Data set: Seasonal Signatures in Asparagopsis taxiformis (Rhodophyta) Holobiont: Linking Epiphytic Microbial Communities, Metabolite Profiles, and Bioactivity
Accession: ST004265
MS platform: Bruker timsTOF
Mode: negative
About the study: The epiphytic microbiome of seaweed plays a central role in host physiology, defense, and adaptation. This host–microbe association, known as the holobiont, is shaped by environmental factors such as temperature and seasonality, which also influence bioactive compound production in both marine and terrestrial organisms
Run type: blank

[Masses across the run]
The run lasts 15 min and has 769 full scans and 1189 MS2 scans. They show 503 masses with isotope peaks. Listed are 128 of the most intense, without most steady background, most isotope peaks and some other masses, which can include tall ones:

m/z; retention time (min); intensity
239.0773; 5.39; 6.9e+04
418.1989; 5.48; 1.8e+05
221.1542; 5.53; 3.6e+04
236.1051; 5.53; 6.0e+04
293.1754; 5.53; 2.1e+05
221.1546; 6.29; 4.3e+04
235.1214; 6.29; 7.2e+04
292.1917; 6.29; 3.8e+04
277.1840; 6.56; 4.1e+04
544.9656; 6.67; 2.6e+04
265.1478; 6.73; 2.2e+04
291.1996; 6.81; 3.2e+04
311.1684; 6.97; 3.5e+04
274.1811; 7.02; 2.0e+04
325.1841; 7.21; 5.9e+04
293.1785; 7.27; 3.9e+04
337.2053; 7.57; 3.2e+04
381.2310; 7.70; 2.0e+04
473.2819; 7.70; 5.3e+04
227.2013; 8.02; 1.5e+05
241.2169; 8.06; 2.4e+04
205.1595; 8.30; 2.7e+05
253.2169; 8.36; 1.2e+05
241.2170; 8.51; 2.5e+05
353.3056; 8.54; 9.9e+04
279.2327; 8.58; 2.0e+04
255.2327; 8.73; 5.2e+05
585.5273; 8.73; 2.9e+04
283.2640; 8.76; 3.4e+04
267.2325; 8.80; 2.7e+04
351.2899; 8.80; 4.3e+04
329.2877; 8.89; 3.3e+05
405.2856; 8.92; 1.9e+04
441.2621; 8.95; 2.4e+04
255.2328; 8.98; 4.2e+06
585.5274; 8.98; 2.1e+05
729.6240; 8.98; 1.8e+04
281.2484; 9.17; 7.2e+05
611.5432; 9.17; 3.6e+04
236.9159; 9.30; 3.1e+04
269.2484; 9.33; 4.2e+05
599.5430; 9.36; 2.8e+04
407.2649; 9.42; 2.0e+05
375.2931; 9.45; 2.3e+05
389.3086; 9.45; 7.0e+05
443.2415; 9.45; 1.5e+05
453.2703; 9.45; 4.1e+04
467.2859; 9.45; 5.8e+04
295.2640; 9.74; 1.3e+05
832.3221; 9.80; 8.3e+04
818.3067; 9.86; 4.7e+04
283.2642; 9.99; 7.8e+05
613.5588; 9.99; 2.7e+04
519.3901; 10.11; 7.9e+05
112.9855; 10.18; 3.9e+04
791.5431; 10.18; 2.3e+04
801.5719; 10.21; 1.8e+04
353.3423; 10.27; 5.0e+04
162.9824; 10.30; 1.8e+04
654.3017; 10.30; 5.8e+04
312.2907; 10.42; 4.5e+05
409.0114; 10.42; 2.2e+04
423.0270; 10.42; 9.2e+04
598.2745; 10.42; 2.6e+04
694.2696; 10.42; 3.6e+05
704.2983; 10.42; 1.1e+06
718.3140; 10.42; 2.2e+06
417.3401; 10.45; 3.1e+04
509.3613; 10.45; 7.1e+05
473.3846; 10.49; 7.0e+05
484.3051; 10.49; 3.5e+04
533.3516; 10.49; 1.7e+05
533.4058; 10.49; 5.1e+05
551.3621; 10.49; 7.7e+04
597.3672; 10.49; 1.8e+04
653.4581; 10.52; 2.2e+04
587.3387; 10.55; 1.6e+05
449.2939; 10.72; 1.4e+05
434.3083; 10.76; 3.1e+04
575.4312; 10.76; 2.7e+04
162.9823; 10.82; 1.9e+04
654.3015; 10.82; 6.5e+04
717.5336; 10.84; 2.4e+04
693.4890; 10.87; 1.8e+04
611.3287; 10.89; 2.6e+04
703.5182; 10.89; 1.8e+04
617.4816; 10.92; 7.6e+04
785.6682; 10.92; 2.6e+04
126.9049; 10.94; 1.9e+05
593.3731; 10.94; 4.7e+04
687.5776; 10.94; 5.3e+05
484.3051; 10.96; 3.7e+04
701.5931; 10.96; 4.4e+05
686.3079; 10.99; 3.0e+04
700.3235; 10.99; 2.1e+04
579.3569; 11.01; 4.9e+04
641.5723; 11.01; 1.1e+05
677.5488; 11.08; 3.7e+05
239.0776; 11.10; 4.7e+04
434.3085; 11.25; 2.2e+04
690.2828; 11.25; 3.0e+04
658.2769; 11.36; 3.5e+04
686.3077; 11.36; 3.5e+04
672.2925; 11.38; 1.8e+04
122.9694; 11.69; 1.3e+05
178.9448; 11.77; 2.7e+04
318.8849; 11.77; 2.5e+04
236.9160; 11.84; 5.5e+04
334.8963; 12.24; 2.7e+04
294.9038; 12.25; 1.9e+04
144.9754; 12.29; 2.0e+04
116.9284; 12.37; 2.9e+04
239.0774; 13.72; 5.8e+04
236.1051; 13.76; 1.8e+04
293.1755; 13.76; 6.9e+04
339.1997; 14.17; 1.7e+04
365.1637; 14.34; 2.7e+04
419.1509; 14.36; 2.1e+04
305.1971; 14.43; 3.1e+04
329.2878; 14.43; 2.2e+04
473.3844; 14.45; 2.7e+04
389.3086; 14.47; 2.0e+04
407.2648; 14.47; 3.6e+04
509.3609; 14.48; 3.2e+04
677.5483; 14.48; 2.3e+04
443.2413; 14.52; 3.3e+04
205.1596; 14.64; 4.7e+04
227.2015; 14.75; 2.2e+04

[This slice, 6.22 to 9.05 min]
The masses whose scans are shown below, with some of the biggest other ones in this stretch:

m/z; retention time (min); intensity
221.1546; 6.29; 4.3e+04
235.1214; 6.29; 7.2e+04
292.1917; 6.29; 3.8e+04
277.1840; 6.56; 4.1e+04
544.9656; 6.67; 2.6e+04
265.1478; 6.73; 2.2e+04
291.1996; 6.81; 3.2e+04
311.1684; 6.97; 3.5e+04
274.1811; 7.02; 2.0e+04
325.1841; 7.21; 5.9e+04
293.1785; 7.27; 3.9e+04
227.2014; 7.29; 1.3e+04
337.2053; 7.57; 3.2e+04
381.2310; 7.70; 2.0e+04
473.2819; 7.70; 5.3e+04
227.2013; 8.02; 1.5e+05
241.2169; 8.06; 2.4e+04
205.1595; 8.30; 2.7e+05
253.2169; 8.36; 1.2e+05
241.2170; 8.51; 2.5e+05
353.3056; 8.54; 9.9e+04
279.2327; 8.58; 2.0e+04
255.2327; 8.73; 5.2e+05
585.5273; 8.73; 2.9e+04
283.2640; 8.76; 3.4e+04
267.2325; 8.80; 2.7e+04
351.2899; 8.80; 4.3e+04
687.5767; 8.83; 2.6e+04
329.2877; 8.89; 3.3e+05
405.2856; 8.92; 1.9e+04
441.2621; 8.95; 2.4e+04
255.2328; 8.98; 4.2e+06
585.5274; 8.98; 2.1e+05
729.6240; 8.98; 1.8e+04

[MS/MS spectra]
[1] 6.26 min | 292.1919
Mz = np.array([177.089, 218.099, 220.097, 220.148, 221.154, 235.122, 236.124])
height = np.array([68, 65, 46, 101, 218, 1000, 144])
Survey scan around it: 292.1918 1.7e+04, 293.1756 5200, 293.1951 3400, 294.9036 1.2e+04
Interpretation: Likely formula C17H27NO3 ([M-H]-, ion C17H26NO3-).
Peak formulas, by exact mass: 220.148 C14H20O2-• | 221.154 C14H21O2- loss of C3H5NO | 235.122 C13H17NO3-•

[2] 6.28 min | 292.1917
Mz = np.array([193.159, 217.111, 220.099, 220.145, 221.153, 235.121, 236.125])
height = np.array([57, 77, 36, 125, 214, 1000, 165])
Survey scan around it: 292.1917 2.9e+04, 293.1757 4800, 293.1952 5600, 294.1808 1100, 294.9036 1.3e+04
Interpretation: Likely formula C17H27NO3 ([M-H]-, ion C17H26NO3-).
Peak formulas, by exact mass: 193.159 C13H21O- loss of C4H5NO2 | 235.121 C13H17NO3-•

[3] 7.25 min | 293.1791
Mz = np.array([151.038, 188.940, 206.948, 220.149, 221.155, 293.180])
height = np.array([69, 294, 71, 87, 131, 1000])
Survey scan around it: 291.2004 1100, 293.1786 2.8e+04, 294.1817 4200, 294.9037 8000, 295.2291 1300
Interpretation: Ion formula C14H29O4S-; adduct and structure open. A better scan would help confirm this.

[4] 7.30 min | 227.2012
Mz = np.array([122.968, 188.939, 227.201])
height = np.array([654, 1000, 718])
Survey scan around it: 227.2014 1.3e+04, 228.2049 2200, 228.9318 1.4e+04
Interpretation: Tentative composition C14H27O2-. Much of the strong signal is not assigned to this ion.

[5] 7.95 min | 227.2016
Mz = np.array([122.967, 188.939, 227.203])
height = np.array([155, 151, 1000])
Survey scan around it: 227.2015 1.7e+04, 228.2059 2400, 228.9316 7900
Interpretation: Tentative composition C14H27O2-.

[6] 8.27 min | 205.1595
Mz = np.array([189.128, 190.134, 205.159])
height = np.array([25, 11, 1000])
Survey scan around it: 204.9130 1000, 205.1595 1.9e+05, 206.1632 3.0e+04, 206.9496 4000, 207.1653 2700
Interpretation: Tentatively 2,4-di-tert-Butylphenol, CC(C)(C)c1ccc(O)c(C(C)(C)C)c1 (C14H22O, [M-H]-).
Chance of each structure for C14H22O [M-H]-: 54% 2,4-di-tert-Butylphenol, CC(C)(C)c1ccc(O)c(C(C)(C)C)c1 | 9% 2,6-Di-tert-butylphenol, CC(C)(C)c1cccc(C(C)(C)C)c1O | 6% 2,5-Di-tert-butylphenol, CC(C)(C)c1ccc(C(C)(C)C)c(O)c1 | 31% none of these
Peak formulas, by exact mass: 189.128 C13H17O- loss of CH4 | 205.159 precursor

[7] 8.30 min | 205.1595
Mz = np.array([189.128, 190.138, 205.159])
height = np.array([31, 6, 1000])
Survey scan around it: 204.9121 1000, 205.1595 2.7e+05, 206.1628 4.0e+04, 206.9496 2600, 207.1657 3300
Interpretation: Tentatively 2,4-di-tert-Butylphenol, CC(C)(C)c1ccc(O)c(C(C)(C)C)c1 (C14H22O, [M-H]-).
Chance of each structure for C14H22O [M-H]-: 54% 2,4-di-tert-Butylphenol, CC(C)(C)c1ccc(O)c(C(C)(C)C)c1 | 9% 2,6-Di-tert-butylphenol, CC(C)(C)c1cccc(C(C)(C)C)c1O | 6% 2,5-Di-tert-butylphenol, CC(C)(C)c1ccc(C(C)(C)C)c(O)c1 | 31% none of these
Peak formulas, by exact mass: 189.128 C13H17O- loss of CH4 | 205.159 precursor

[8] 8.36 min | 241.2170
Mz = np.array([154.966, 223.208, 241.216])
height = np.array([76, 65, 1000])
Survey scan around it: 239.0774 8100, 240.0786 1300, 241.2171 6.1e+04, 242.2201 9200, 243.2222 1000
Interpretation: Ion formula C15H29O2-; adduct and structure open. A better scan would help confirm this.

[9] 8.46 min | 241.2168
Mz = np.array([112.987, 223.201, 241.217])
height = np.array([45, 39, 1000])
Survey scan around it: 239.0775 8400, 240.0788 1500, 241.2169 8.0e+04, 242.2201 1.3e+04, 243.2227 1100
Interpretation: Ion formula C15H29O2-; adduct and structure open. A better scan would help confirm this.

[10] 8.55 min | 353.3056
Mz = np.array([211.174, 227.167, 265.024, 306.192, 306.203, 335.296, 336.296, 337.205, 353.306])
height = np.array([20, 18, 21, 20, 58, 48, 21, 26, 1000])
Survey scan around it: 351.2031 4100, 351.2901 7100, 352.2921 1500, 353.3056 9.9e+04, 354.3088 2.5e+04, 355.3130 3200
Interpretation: Ion formula C22H41O3-; adduct and structure open. A better scan would help confirm this.

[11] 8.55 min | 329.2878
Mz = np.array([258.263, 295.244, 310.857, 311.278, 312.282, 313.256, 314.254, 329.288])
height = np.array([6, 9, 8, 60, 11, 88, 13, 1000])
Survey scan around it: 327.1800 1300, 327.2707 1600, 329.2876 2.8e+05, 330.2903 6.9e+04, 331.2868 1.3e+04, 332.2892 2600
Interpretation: Tentative composition C20H41OS-. A better scan would help confirm this.
Peak formulas, by exact mass: 311.278 C20H39S- loss of H2O | 313.256 C19H37OS- loss of CH4 | 329.288 precursor

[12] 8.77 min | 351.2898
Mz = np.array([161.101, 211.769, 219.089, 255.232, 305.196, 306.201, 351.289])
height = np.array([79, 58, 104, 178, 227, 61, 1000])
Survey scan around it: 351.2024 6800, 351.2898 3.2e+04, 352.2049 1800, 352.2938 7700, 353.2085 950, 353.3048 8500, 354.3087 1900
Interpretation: Ion formula C22H39O3-; adduct and structure open. A better scan would help confirm this.

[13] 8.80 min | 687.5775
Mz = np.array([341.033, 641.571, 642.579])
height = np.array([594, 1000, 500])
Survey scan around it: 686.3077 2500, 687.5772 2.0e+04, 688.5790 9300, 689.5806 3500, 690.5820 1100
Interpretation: Tentative composition C40H79O8-. A better scan would help confirm this.
Peak formulas, by exact mass: 641.571 C39H77O6- loss of CH2O2

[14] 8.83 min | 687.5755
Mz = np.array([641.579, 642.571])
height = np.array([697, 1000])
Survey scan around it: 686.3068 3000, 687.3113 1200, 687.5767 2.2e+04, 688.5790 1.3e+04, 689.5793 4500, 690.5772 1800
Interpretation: Likely inorganic or metal-containing ion.

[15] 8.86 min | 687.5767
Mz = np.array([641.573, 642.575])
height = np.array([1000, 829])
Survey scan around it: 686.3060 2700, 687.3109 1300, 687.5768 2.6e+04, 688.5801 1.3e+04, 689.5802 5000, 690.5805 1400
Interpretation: Likely inorganic or metal-containing ion.

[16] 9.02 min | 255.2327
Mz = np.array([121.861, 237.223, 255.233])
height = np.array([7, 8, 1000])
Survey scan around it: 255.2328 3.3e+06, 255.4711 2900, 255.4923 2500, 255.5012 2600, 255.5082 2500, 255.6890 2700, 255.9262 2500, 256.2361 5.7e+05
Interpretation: Ion formula C16H31O2-; adduct and structure open. A better scan would help confirm this.
Peak formulas, by exact mass: 237.223 C16H29O- loss of H2O | 255.233 precursor

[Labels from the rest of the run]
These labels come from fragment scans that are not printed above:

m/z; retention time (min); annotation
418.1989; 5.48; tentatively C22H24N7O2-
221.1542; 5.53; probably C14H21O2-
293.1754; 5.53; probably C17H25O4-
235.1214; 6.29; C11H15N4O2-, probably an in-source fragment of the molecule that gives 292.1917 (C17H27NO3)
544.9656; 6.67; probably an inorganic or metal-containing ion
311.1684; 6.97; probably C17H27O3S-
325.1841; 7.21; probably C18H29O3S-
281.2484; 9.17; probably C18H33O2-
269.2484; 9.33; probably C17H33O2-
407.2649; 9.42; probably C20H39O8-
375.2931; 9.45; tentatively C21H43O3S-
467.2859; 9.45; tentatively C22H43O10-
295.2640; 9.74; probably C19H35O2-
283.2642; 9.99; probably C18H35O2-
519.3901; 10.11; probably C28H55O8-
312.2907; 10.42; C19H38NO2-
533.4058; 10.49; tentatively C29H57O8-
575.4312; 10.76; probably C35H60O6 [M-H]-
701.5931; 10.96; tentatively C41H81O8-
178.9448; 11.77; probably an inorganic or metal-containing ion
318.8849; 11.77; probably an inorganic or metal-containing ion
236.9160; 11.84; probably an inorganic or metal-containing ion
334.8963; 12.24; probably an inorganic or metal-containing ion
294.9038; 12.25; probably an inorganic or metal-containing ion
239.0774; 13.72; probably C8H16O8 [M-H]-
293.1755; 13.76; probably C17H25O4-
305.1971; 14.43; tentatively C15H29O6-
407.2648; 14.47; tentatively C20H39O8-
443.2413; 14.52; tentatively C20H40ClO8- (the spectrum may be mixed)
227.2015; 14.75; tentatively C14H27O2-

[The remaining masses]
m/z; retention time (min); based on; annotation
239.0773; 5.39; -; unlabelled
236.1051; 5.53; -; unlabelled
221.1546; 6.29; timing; probably an in-source fragment of the molecule that gives 292.1917 (C17H27NO3)
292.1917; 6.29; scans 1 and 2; probably C17H27NO3 [M-H]-
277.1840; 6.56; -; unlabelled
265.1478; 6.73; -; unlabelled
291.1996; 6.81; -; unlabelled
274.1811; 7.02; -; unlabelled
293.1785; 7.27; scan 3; probably C14H29O4S-
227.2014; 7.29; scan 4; tentatively C14H27O2- (the spectrum may be mixed)
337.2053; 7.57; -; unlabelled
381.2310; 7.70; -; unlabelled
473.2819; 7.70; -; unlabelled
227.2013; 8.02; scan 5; tentatively C14H27O2-
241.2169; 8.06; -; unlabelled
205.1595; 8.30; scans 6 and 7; tentatively 2,4-di-tert-Butylphenol, C14H22O [M-H]-, usually a lab contaminant
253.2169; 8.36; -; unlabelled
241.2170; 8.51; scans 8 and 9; probably C15H29O2-
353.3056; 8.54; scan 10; probably C22H41O3-
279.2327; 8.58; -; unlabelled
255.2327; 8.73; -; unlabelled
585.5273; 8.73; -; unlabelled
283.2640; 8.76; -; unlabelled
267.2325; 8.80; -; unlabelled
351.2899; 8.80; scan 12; probably C22H39O3-
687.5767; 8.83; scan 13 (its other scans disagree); tentatively C40H79O8-
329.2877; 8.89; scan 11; tentatively C20H41OS-
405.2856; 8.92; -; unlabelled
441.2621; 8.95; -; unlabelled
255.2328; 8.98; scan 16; probably C16H31O2-
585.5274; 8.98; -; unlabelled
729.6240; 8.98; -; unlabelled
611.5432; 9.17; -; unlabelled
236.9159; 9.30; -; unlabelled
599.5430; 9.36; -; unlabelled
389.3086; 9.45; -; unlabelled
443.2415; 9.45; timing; probably [M+Cl]- of the molecule that gives 407.2649 (C20H40O8)
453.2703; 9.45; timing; probably [M+HCOO]- of the molecule that gives 407.2649 (C20H40O8)
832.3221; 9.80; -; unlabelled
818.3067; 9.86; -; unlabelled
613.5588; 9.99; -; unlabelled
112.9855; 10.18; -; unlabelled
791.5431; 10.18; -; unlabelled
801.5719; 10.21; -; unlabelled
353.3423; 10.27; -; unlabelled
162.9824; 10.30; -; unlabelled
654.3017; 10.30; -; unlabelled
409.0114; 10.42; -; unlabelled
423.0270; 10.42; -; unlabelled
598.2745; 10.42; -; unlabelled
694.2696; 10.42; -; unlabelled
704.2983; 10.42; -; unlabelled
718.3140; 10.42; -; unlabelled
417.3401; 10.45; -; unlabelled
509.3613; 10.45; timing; probably [M+Cl]- of the molecule that gives 533.4058 (tentatively C27H54O6)
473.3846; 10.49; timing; probably [M-H]- of the molecule that gives 533.4058 (tentatively C27H54O6)
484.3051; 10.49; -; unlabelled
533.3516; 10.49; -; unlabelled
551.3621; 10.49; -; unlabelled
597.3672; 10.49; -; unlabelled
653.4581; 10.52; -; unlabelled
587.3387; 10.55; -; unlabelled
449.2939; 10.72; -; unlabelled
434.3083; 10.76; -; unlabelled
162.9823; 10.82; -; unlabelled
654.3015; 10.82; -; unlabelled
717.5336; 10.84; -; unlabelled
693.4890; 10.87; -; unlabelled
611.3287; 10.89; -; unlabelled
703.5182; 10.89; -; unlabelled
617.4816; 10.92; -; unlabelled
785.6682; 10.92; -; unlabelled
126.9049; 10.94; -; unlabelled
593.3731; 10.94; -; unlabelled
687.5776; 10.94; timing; probably [M+HCOO]- of the molecule that gives 701.5931 (tentatively C39H78O6)
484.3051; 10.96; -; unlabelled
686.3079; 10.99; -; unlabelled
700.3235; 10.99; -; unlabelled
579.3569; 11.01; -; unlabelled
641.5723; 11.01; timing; probably [M-H]- of the molecule that gives 701.5931 (tentatively C39H78O6)
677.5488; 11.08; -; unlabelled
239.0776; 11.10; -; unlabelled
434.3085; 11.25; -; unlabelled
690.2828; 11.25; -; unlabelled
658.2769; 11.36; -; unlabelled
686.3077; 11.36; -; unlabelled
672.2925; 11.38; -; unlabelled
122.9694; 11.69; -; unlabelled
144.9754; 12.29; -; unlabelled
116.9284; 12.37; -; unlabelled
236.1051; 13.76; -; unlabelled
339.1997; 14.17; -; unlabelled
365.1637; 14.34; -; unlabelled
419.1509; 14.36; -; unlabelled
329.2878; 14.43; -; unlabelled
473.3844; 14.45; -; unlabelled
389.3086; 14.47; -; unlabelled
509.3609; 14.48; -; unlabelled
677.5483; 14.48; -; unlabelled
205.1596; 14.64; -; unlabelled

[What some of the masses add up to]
- At 6.29 min, 3 masses probably come from one molecule, C17H27NO3: 292.1917 [M-H]-, 221.1546 fragment and 235.1214 fragment.
- At 9.42 min, 3 masses probably come from one molecule, C20H40O8: 407.2649 [M-H]-, 453.2703 [M+HCOO]- and 443.2415 [M+Cl]-.
- At 10.49 min, 3 masses probably come from one molecule, C27H54O6: 533.4058 [M+CH3COO]-, 473.3846 [M-H]- and 509.3613 [M+Cl]-.
- At 10.96 min, 3 masses probably come from one molecule, C39H78O6: 701.5931 [M+CH3COO]-, 641.5723 [M-H]- and 687.5776 [M+HCOO]-.